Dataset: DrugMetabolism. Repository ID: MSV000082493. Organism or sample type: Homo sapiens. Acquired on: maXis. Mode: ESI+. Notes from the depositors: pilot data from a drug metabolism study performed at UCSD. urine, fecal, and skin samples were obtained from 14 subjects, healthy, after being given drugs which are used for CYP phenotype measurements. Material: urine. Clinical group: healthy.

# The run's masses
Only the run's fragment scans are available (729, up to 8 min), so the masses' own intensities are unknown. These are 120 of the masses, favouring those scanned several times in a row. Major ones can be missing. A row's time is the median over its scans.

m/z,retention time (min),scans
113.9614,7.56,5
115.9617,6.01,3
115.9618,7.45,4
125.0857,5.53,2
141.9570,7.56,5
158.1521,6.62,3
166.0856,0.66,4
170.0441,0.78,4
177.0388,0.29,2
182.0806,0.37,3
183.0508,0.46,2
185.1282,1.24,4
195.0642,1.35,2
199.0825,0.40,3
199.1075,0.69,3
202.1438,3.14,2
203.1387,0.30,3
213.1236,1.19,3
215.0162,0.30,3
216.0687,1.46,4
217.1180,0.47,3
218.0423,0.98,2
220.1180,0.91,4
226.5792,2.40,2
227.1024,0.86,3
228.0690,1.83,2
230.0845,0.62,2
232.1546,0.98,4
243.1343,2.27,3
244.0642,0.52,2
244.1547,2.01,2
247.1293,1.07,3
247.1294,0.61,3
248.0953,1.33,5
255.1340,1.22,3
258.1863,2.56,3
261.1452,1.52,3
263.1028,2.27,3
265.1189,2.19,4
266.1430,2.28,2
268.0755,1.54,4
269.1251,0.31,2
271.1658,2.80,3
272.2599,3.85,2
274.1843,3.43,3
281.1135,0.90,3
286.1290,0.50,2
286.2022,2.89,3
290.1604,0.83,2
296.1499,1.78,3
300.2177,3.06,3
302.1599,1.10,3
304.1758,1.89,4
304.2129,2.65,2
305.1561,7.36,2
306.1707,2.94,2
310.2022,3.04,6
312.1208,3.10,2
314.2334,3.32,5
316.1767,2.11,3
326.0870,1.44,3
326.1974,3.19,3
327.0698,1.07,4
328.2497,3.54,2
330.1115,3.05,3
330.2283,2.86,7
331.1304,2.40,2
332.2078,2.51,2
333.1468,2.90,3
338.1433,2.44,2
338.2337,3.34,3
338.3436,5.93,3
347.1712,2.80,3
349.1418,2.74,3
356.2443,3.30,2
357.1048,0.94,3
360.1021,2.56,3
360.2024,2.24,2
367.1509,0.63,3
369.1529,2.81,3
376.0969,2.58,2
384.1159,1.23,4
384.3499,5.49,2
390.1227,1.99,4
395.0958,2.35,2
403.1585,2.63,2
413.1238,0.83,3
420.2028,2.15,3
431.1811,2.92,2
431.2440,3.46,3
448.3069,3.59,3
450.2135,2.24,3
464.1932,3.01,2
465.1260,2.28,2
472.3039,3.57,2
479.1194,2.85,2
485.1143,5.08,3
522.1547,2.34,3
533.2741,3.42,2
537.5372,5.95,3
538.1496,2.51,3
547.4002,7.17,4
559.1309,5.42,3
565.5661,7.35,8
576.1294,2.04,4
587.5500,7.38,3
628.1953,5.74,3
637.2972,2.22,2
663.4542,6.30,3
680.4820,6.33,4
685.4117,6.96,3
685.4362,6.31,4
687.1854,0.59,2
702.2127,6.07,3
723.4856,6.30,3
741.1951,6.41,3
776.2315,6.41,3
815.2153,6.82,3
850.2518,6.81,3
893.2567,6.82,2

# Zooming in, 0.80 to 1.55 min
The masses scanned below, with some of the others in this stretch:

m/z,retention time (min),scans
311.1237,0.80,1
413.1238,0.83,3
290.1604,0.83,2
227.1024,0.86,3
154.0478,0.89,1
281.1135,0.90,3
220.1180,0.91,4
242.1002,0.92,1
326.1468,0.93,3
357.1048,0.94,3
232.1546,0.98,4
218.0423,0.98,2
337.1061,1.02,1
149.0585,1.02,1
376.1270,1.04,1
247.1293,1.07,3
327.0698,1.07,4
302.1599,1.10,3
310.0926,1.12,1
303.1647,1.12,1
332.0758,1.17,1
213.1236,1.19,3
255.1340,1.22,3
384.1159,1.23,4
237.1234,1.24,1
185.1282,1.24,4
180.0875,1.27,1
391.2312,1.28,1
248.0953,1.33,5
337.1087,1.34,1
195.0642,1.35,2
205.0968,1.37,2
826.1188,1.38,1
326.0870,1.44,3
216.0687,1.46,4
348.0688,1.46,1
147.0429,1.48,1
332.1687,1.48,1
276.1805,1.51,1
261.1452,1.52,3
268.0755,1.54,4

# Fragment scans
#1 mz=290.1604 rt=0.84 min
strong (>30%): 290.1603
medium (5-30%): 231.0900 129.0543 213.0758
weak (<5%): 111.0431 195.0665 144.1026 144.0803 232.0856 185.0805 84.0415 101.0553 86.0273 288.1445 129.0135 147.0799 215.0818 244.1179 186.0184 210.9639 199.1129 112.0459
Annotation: Likely formula C13H23NO6 ([M+H]+, ion C13H24NO6+).

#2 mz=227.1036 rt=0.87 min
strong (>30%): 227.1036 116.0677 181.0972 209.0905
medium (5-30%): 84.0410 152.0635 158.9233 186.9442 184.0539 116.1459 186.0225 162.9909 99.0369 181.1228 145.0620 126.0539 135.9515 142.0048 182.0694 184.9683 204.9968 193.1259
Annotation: Neutral losses: H2O to 209.0905, CH2O2 to 181.0972. Formula: undetermined. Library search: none.

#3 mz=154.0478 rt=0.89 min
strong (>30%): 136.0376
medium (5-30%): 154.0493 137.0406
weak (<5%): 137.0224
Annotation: Best ion formula, uncertain: C5H9NNaO3+.

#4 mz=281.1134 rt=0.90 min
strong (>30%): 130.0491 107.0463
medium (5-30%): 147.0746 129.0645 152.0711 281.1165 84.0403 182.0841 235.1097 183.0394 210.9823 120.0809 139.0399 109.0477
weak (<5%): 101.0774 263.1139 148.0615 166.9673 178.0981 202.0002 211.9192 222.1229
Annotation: Likely formula C13H16N2O5 ([M+H]+, ion C13H17N2O5+).
Annotated peaks:
  120.0809 C8H10N+
  129.0645 C5H9N2O2+
  130.0491 C5H8NO3+
  183.0394 C7H7N2O4+ loss of C6H10O
Candidates for C13H16N2O5 [M+H]+, with the chance of each:
  3-hydroxyphenylacetoylglutamine, NC(=O)CCC(NC(=O)Cc1cccc(O)c1)C(=O)O: 18%
  NC(=O)CCC(NC(=O)Cc1ccc(O)cc1)C(=O)O (in silico): 17%
  none of these: 65%

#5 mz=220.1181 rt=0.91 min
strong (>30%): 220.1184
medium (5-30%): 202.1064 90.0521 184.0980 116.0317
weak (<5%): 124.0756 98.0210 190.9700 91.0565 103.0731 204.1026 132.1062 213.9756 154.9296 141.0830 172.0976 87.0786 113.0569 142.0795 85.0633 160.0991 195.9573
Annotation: The ion is C9H18NO5+. This scan alone may not settle the call.

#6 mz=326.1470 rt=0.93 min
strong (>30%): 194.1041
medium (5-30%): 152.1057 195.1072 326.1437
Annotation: [M+H]+ of C13H19N5O5; a weak lead is CCCNc1nc2c(ncn2C2OC(CO)C(O)C2O)c(=O)[nH]1 or something close to it.
Annotated peaks:
  152.1057 C9H14NO+
  194.1041 C10H14N2O2+•
  326.1437 C13H20N5O5+ precursor

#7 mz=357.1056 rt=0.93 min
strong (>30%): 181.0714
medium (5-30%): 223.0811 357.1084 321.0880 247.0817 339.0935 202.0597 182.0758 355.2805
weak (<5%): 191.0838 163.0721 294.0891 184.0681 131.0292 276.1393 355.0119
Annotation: Neutral losses: H2O to 339.0935, C6H8O6 to 181.0714. Formula candidates: C16H16F3N2O4+ 0.34. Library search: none.

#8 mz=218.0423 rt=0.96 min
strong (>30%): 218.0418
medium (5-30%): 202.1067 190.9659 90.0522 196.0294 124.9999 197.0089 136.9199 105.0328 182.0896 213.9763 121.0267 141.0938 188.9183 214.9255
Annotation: The ion is C9H9NNaO4+. This ion alone may not settle the call.

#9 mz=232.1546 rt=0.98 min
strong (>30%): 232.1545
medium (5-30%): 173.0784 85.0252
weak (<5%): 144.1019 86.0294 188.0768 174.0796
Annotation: The ion is C11H22NO4+. This scan alone may not settle the call.

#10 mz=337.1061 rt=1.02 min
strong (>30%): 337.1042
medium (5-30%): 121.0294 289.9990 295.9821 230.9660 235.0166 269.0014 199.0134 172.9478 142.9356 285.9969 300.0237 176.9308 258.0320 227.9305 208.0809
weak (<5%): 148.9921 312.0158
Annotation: The ion is C18H18NaO5+. This ion alone may not settle the call.

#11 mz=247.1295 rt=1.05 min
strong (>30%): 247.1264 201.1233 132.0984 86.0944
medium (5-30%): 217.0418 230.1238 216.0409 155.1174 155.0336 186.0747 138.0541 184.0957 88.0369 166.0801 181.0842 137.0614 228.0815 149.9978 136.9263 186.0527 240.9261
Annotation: Best ion formula, uncertain: C10H19N2O5+. This scan alone may not settle the call.

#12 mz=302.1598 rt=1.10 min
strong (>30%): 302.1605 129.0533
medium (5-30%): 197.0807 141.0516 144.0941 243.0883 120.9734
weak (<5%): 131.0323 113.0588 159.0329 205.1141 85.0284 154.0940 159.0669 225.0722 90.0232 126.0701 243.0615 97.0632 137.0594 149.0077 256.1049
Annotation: Formula candidates: C14H24NO6+ 0.52. If C14H24NO6+: fragment formulas: 197.0807 C10H13O4+, 131.0323 C5H7O4+, 129.0533 C6H9O3+, 113.0588 C6H9O2+, 85.0284 C4H5O2+. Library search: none.

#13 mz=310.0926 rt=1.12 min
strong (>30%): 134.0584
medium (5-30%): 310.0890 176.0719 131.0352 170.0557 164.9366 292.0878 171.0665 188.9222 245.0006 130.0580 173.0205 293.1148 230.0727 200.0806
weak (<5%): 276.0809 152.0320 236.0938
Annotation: Best ion formula, uncertain: C14H16NO7+. This scan alone may not settle the call.
Annotated peaks:
  131.0352 C8H5NO+•
  134.0584 C8H8NO+
  310.0890 C14H16NO7+ precursor

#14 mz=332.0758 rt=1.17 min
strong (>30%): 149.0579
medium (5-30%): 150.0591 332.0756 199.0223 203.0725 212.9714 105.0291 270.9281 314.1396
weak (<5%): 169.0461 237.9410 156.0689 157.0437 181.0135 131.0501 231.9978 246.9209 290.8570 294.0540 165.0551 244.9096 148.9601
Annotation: Best ion formula, uncertain: C14H15NNaO7+. This ion alone may not settle the call.

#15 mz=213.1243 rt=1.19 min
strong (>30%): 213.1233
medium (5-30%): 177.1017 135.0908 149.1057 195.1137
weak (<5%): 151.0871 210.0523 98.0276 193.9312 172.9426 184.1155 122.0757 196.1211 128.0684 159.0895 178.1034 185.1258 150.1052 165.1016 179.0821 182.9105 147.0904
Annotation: Best ion formula, uncertain: C10H17N2O3+. The call may need more than this one scan.
Annotated peaks:
  135.0908 C8H11N2+ loss of C2H6O3
  147.0904 C9H11N2+
  149.1057 C9H13N2+ loss of CH2O2 + H2O
  165.1016 C9H13N2O+ loss of CH4O2
  177.1017 C10H13N2O+ loss of 2 H2O
  213.1233 C10H17N2O3+ precursor
Candidates for C10H16N2O3 [M+H]+, with the chance of each:
  Cc1cnc(C)c(CC(O)C(O)CO)n1 (in silico): 5%
  4-(5,6-dimethylpyrazin-2-yl)butane-1,2,3-triol, Cc1ncc(CC(O)C(O)CO)nc1C: 5%
  Cc1cnc(CC(O)C(O)CO)c(C)n1 (in silico): 3%
  none of these: 87%

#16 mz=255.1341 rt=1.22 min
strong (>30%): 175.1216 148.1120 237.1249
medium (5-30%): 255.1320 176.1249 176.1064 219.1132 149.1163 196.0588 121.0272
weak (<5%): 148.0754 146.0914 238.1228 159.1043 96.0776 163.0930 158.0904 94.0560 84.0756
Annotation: [M+H]+ of C12H18N2O4; best candidate, uncertain: pyrraline, NC(CCCCn1c(C=O)ccc1CO)C(=O)O.
Annotated peaks:
  121.0272 C7H5O2+
  148.0754 C9H10NO+
  148.1120 C10H14N+
  175.1216 C11H15N2+ loss of CH4O4
  176.1064 C11H14NO+ loss of CH5NO3
  196.0588 C9H10NO4+ loss of C3H9N
  255.1320 C12H19N2O4+ precursor
Candidates for C12H18N2O4 [M+H]+, with the chance of each:
  pyrraline, NC(CCCCn1c(C=O)ccc1CO)C(=O)O: 64%
  NCCCCC(C(=O)O)n1c(C=O)ccc1CO (in silico): 3%
  none of these: 33%

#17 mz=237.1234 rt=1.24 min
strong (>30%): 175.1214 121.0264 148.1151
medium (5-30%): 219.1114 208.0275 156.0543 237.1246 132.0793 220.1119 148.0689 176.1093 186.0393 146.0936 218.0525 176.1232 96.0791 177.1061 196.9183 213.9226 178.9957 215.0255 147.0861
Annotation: Appears at about the same time as scan 16, and together they fit one molecule, C12H18N2O4, as [M+H]+ there and [M+H-H2O]+ here. The ion is then C12H17N2O3+.

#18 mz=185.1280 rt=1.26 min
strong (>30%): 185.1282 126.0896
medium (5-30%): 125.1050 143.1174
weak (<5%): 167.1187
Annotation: Best ion formula, uncertain: C9H17N2O2+. This scan alone may not settle the call.

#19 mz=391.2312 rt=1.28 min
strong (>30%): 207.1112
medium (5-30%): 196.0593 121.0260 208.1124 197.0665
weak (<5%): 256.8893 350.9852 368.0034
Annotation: Best ion formula, uncertain: C18H32N4NaO4+.
Annotated peaks:
  121.0260 C5H6NaO2+
  196.0593 C9H10NO4+
  207.1112 C11H15N2O2+

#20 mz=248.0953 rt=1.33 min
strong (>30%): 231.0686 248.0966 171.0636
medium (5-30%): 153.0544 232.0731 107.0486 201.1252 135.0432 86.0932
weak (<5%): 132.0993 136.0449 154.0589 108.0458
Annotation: Best ion formula, uncertain: C10H18NO4S+. This scan alone may not settle the call.
Annotated peaks:
  107.0486 C7H7O+
  135.0432 C8H7O2+
  153.0544 C8H9O3+
  171.0636 C8H11O4+ loss of C2H7NS
  231.0686 C10H15O4S+ loss of NH3
  248.0966 C10H18NO4S+ precursor

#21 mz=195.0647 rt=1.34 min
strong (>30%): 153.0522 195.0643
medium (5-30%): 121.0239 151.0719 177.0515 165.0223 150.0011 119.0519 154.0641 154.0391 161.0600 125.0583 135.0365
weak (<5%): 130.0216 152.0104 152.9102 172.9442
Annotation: The ion is C10H11O4+. This scan alone may not settle the call.

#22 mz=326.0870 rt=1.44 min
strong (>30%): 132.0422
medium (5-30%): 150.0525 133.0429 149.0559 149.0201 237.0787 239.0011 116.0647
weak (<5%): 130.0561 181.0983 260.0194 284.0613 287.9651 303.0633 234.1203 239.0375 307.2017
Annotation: Best ion formula, uncertain: C14H16NO8+. This scan alone may not settle the call.

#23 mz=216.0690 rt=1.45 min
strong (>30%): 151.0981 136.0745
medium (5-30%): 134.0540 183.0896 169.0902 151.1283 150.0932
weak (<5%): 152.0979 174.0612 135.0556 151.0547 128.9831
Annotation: Best ion formula, uncertain: C9H14NO3S+. The call may need more than this one scan.
Annotated peaks:
  136.0745 C8H10NO+ loss of CH4O2S
  151.0981 C9H13NO+•

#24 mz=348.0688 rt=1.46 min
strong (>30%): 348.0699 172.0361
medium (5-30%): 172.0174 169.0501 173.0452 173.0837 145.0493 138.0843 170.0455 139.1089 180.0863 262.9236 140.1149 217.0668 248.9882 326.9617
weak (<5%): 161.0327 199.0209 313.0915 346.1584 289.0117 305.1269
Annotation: Neutral losses: C6H8O6 to 172.0361. Formula: undetermined. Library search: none.

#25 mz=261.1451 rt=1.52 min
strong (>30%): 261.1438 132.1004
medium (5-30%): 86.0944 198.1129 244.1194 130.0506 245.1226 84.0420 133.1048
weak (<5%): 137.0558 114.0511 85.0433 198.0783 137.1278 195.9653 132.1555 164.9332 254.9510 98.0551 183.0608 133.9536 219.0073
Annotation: The ion is C11H21N2O5+. This scan alone may not settle the call.

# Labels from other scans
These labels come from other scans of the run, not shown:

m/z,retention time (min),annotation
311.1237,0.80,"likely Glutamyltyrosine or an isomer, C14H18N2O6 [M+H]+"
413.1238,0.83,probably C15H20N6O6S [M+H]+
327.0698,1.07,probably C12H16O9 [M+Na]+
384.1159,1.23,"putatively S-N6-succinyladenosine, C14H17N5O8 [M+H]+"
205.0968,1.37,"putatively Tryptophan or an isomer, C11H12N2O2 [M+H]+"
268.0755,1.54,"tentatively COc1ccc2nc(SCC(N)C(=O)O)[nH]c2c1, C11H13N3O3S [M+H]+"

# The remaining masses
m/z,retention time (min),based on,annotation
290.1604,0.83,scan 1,probably C13H23NO6 [M+H]+
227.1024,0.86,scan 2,not assigned
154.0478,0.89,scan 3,tentatively C5H9NNaO3+
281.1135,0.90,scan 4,probably C13H16N2O5 [M+H]+
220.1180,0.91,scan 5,probably C9H18NO5+
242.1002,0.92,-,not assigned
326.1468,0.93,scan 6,"tentatively CCCNc1nc2c(ncn2C2OC(CO)C(O)C2O)c(=O)[nH]1 or an isomer, C13H19N5O5 [M+H]+"
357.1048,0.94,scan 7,not assigned
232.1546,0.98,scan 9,probably C11H22NO4+
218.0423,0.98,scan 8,probably C9H9NNaO4+
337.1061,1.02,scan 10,probably C18H18NaO5+
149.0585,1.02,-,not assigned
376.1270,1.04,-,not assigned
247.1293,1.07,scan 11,tentatively C10H19N2O5+
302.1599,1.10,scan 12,not assigned
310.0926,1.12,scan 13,tentatively C14H16NO7+
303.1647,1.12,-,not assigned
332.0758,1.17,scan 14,tentatively C14H15NNaO7+
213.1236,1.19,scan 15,tentatively C10H17N2O3+
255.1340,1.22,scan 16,"tentatively pyrraline, C12H18N2O4 [M+H]+"
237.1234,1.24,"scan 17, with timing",probably [M+H-H2O]+ of the molecule that gives 255.1340 (tentatively pyrraline)
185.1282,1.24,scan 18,tentatively C9H17N2O2+
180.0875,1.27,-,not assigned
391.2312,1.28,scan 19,tentatively C18H32N4NaO4+
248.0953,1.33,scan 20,tentatively C10H18NO4S+
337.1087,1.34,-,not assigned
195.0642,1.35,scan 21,probably C10H11O4+
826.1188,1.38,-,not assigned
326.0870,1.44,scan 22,tentatively C14H16NO8+
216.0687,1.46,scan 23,tentatively C9H14NO3S+
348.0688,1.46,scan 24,not assigned
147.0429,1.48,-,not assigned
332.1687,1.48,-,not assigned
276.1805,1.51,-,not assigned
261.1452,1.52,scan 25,probably C11H21N2O5+

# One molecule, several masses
- At 1.22 min, 2 masses probably come from one molecule, tentatively pyrraline (C12H18N2O4): 255.1340 [M+H]+ and 237.1234 [M+H-H2O]+.